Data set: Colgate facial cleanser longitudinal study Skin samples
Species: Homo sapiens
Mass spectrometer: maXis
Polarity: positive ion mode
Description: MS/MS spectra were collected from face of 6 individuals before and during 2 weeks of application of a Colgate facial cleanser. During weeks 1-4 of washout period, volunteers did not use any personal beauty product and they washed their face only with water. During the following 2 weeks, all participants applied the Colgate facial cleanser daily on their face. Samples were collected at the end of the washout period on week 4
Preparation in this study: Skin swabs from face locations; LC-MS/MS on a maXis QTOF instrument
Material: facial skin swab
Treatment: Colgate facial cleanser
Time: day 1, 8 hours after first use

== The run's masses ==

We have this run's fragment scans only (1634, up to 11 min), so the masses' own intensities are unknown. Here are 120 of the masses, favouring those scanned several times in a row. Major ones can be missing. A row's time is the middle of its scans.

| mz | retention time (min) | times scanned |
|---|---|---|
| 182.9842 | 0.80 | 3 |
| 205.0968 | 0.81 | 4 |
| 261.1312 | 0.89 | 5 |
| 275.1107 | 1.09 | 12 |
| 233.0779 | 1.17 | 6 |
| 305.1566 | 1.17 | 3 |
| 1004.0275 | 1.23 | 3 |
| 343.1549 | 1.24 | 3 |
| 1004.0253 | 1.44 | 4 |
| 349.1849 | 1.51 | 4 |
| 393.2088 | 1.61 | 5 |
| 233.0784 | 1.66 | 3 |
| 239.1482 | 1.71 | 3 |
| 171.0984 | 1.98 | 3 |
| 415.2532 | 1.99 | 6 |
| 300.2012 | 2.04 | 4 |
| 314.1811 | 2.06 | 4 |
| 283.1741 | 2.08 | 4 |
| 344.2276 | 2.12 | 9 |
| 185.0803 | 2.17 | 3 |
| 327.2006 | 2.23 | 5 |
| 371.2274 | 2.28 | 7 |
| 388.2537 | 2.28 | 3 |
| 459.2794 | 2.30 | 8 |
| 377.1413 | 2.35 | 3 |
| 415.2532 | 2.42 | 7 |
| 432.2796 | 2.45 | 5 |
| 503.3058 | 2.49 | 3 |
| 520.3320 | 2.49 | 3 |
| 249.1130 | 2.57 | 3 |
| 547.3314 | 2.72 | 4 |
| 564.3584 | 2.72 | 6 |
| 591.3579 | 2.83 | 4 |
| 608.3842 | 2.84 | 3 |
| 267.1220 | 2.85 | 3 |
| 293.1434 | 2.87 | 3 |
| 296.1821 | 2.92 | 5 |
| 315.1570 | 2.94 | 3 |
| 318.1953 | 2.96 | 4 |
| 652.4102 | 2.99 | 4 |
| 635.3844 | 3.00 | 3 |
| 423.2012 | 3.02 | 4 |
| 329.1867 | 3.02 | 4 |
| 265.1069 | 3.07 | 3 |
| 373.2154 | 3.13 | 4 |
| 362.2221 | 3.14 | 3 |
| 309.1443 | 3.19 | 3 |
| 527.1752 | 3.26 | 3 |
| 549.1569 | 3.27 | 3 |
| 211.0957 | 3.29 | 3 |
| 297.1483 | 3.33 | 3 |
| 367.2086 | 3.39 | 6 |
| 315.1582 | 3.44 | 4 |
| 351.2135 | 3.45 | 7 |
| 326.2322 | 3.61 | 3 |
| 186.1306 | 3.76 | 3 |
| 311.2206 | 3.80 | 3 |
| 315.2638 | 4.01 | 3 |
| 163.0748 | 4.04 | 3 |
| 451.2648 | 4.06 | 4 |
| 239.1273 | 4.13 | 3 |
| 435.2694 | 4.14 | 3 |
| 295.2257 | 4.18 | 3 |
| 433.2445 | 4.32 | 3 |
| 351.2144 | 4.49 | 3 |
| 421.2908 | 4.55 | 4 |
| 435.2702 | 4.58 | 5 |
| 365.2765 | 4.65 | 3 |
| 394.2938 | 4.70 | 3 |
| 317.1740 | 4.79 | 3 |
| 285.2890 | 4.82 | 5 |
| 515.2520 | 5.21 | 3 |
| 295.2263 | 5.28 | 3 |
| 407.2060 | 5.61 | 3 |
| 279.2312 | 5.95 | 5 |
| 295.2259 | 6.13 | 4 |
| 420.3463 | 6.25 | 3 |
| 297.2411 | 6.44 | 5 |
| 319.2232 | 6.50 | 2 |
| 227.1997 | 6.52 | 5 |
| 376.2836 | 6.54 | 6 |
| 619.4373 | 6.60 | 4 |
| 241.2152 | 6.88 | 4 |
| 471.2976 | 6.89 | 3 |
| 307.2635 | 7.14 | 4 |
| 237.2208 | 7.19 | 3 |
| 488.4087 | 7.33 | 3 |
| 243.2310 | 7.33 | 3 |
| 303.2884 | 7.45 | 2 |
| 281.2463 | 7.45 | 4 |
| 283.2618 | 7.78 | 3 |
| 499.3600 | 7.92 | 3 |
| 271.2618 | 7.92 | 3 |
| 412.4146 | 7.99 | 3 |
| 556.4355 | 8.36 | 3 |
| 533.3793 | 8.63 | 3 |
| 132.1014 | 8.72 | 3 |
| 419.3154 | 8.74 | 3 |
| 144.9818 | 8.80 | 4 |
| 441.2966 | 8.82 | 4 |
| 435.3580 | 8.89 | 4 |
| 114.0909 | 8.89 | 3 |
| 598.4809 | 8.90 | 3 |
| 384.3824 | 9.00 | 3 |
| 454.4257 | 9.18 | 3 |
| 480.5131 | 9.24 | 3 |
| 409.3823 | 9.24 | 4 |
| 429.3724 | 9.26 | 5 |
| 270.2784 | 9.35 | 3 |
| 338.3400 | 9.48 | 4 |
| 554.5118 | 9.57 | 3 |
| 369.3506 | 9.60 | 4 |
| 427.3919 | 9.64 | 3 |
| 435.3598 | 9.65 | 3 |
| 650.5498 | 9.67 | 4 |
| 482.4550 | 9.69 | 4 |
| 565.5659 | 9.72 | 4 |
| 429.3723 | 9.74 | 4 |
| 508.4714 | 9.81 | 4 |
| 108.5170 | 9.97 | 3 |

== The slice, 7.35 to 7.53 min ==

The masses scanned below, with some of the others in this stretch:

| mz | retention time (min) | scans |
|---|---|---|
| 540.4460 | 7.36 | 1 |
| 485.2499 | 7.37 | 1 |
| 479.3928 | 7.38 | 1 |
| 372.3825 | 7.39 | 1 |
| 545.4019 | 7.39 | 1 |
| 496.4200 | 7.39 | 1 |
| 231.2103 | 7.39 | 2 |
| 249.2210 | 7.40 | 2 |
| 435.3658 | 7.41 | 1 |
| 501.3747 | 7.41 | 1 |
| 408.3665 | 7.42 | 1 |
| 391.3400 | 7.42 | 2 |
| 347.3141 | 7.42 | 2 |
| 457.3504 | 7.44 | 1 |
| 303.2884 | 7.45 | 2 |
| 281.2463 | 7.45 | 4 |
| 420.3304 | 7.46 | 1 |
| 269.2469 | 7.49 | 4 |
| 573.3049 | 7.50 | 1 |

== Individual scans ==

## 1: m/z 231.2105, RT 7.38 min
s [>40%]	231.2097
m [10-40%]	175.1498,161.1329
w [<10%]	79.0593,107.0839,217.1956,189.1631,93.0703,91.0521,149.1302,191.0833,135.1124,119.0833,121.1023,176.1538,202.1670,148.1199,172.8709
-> Best ion formula, uncertain: C17H27+.

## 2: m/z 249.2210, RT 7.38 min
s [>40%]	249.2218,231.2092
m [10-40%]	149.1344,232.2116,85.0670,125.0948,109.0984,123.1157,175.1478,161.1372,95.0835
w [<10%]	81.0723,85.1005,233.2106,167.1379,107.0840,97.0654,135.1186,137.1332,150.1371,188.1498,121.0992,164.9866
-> C17H29O+; most likely C17H28O as [M+H]+. No structure assigned. A better scan would help confirm this. Estimated probability 0.74.
Fragment ions: 85.1005 C6H13+; 97.0654 C6H9O+; 107.0840 C8H11+; 123.1157 C9H15+; 125.0948 C8H13O+; 137.1332 C10H17+; 175.1478 C13H19+; 231.2092 C17H27+; 249.2218 C17H29O+ (precursor)
Ranked candidates for C17H28O [M+H]+: sterol, OC1CCC2C(CCC3C4CCCC4CCC23)C1 (0.12); C=C(C=CC)CC1OC1(C)C1CCCCC1(C)C (0.10); 2-(4-methylcyclohexyl)adamantan-2-ol, CC1CCC(C2(O)C3CC4CC(C3)CC2C4)CC1 (0.05); none of these (0.73)

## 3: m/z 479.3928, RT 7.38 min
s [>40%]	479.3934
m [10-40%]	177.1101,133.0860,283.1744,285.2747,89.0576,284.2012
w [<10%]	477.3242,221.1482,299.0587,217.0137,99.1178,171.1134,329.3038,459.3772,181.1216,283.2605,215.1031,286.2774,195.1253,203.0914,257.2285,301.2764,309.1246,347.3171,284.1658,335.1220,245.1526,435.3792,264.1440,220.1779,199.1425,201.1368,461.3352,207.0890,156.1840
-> Best ion formula, uncertain: C26H55O7+.

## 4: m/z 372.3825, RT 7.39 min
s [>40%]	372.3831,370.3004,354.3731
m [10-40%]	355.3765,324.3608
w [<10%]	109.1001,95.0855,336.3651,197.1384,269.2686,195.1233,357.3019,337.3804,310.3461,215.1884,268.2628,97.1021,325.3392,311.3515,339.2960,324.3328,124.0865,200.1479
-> Best ion formula, uncertain: C23H50NO2+.

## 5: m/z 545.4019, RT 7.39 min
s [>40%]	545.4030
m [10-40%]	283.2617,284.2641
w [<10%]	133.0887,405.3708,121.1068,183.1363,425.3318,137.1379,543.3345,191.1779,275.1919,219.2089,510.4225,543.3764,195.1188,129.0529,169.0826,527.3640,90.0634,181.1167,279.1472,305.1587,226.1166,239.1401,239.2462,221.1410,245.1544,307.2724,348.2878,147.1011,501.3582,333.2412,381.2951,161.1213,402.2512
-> Best ion formula, uncertain: C28H58NaO8+. This ion alone may not settle the call.

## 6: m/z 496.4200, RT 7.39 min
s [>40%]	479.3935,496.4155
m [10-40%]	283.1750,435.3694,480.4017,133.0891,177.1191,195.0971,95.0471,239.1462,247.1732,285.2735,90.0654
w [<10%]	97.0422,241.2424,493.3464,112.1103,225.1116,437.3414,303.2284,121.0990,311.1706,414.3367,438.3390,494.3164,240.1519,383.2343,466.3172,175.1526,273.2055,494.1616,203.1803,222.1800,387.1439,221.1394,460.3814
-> Best ion formula, uncertain: C26H58NO7+. A better scan would help confirm this. Estimated probability 0.74.
Fragment ions: 203.1803 C15H23+; 283.1750 C12H27O7+; 435.3694 C24H51O6+; 438.3390 C22H48NO7+; 479.3935 C26H55O7+; 496.4155 C26H58NO7+ (precursor)

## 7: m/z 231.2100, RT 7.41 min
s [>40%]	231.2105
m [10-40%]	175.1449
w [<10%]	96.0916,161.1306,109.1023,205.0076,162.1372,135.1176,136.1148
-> Elutes with scan 2, and together they fit one molecule, C17H28O, as [M+H]+ there and [M+H-H2O]+ here. That would make the ion C17H27+.

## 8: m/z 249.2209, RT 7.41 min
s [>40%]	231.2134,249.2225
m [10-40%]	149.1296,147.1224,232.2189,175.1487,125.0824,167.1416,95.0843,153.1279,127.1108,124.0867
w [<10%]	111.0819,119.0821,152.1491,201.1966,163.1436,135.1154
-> C17H29O+; most likely C17H28O as [M+H]+. No structure assigned.

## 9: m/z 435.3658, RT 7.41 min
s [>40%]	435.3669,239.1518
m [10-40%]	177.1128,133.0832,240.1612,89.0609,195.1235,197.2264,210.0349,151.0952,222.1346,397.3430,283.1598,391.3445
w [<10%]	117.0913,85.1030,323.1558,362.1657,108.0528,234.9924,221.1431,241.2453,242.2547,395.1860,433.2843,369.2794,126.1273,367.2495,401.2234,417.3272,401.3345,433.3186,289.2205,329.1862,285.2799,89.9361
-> C24H51O6+; most likely C24H50O6 as [M+H]+. No structure assigned.

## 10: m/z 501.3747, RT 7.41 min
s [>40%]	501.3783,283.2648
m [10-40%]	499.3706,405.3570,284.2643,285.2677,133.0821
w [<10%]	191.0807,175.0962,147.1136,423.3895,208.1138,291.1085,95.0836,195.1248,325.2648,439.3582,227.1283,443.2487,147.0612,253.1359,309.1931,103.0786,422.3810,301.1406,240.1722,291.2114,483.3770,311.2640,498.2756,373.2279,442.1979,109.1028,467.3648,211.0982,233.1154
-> C26H54NaO7+; most likely C26H54O7 as [M+Na]+. No structure assigned. This ion alone may not settle the call. Estimated probability 0.75.
Fragment ions: 175.0962 C8H15O4+; 227.1283 C12H19O4+; 283.2648 C18H35O2+; 405.3570 C23H49O5+; 501.3783 C26H54NaO7+ (precursor)

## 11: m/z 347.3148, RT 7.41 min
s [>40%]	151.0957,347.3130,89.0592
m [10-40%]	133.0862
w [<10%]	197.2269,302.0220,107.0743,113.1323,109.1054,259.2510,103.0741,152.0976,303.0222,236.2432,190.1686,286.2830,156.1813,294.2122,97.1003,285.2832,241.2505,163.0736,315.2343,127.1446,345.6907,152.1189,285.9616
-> C20H43O4+; most likely C20H42O4 as [M+H]+. No structure assigned. Estimated probability 0.95.
Fragment ions: 97.1003 C7H13+; 103.0741 C5H11O2+; 113.1323 C8H17+; 151.0957 C6H15O4+; 197.2269 C14H29+; 241.2505 C16H33O+; 347.3130 C20H43O4+ (precursor)
Ranked candidates for C20H42O4 [M+H]+: 2-[2-(2-tetradecoxyethoxy)ethoxy]ethanol, CCCCCCCCCCCCCCOCCOCCOCCO (0.60); none of these (0.40)

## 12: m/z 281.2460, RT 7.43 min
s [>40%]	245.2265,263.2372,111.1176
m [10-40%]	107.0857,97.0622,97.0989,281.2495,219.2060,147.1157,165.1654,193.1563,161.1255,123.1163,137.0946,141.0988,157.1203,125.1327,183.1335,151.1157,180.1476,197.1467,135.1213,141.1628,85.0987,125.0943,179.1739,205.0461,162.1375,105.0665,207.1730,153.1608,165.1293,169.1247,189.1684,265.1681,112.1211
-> Composition C18H33O2+; not identified further.

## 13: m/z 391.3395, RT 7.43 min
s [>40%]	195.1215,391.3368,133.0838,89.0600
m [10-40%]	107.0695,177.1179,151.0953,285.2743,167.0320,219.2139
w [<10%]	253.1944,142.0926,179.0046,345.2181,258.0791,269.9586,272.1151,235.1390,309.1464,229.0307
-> Low-mass fragments fit 107.0695 C4H11O3+, 89.0600 C4H9O2+. Commonly read as 89.0600 (polyethylene glycol unit), though other structures fit.

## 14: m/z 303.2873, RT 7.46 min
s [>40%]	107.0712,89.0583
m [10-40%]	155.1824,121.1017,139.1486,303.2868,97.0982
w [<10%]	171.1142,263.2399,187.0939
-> C18H39O3+; most likely C18H38O3 as [M+H]+. No structure assigned. Estimated probability 0.94.
Fragment ions: 107.0712 C4H11O3+; 121.1017 C9H13+; 139.1486 C10H19+; 303.2868 C18H39O3+ (precursor)
Ranked candidates for C18H38O3 [M+H]+: 2-(2-tetradecoxyethoxy)ethanol, CCCCCCCCCCCCCCOCCOCCO (0.45); none of these (0.55)

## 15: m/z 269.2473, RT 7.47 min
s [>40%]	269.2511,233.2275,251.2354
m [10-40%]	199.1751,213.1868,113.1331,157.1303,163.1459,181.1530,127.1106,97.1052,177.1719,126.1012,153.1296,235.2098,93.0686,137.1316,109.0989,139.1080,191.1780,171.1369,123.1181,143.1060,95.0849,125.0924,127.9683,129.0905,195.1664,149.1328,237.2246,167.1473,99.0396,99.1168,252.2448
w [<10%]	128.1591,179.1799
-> Mass differences fit H2O to 251.2354, 2 H2O to 233.2275. Low-mass fragments fit 113.1331 C8H17+, 99.1168 C7H15+.

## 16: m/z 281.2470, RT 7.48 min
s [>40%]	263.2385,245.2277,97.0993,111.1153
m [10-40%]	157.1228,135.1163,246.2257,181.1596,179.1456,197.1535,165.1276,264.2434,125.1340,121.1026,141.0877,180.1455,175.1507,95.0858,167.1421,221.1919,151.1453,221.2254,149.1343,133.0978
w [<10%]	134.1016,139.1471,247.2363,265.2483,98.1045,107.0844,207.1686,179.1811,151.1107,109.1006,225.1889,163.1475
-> Composition C18H33O2+; not identified further. Estimated probability 1.00. Likely class: Fatty Acyls.
Fragment ions: 95.0858 C7H11+; 107.0844 C8H11+; 109.1006 C8H13+; 135.1163 C10H15+; 139.1471 C10H19+; 151.1107 C10H15O+; 157.1228 C9H17O2+; 163.1475 C12H19+; 165.1276 C11H17O+; 167.1421 C11H19O+; 181.1596 C12H21O+; 197.1535 C12H21O2+; 221.2254 C16H29+; 245.2277 C18H29+; 263.2385 C18H31O+

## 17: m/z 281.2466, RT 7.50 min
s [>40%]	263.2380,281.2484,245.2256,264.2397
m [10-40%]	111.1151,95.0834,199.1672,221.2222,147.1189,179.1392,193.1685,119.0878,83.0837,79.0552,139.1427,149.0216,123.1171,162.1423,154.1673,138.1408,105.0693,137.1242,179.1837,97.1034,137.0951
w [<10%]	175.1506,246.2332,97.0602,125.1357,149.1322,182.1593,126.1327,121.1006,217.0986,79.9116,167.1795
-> Composition C18H33O2+; not identified further.

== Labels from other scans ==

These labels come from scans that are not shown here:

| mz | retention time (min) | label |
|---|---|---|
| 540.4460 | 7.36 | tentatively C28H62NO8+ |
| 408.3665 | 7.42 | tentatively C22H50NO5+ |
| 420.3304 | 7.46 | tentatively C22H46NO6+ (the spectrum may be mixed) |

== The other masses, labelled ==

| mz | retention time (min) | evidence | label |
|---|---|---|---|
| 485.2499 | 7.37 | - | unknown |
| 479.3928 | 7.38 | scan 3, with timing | probably [M+H]+ of the molecule that gives 501.3747 (C26H54O7) |
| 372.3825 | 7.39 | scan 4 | tentatively C23H50NO2+ |
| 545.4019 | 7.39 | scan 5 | tentatively C28H58NaO8+ |
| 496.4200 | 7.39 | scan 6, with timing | probably [M+NH4]+ of the molecule that gives 501.3747 (C26H54O7) |
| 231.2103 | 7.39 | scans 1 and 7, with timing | probably [M+H-H2O]+ of the molecule that gives 249.2210 (C17H28O) |
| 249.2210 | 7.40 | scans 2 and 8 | probably C17H28O [M+H]+ |
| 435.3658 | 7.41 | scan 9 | probably C24H50O6 [M+H]+, in a PEG-type series, so probably a contaminant |
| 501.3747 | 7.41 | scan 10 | probably C26H54O7 [M+Na]+ |
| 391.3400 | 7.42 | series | probably a PEG-type polymer or detergent, in a series with steps of C2H4O |
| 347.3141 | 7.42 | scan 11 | probably C20H42O4 [M+H]+, in a PEG-type series, so probably a contaminant |
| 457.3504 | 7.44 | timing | probably [M+Na]+ of the molecule that gives 435.3658 (C24H50O6), in a PEG-type series, so probably a contaminant |
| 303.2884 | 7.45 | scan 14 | probably C18H38O3 [M+H]+, in a PEG-type series, so probably a contaminant |
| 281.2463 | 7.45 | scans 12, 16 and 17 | probably C18H33O2+ |
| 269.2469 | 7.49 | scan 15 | unknown |
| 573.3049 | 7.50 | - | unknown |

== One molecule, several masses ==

- At 7.40 min, 2 masses probably come from one molecule, C17H28O: 249.2210 [M+H]+ and 231.2103 [M+H-H2O]+.
- At 7.41 min, 2 masses probably come from one molecule, C24H50O6, in a PEG-type series, so probably a contaminant: 435.3658 [M+H]+ and 457.3504 [M+Na]+.
- At 7.41 min, 3 masses probably come from one molecule, C26H54O7: 501.3747 [M+Na]+, 479.3928 [M+H]+ and 496.4200 [M+NH4]+.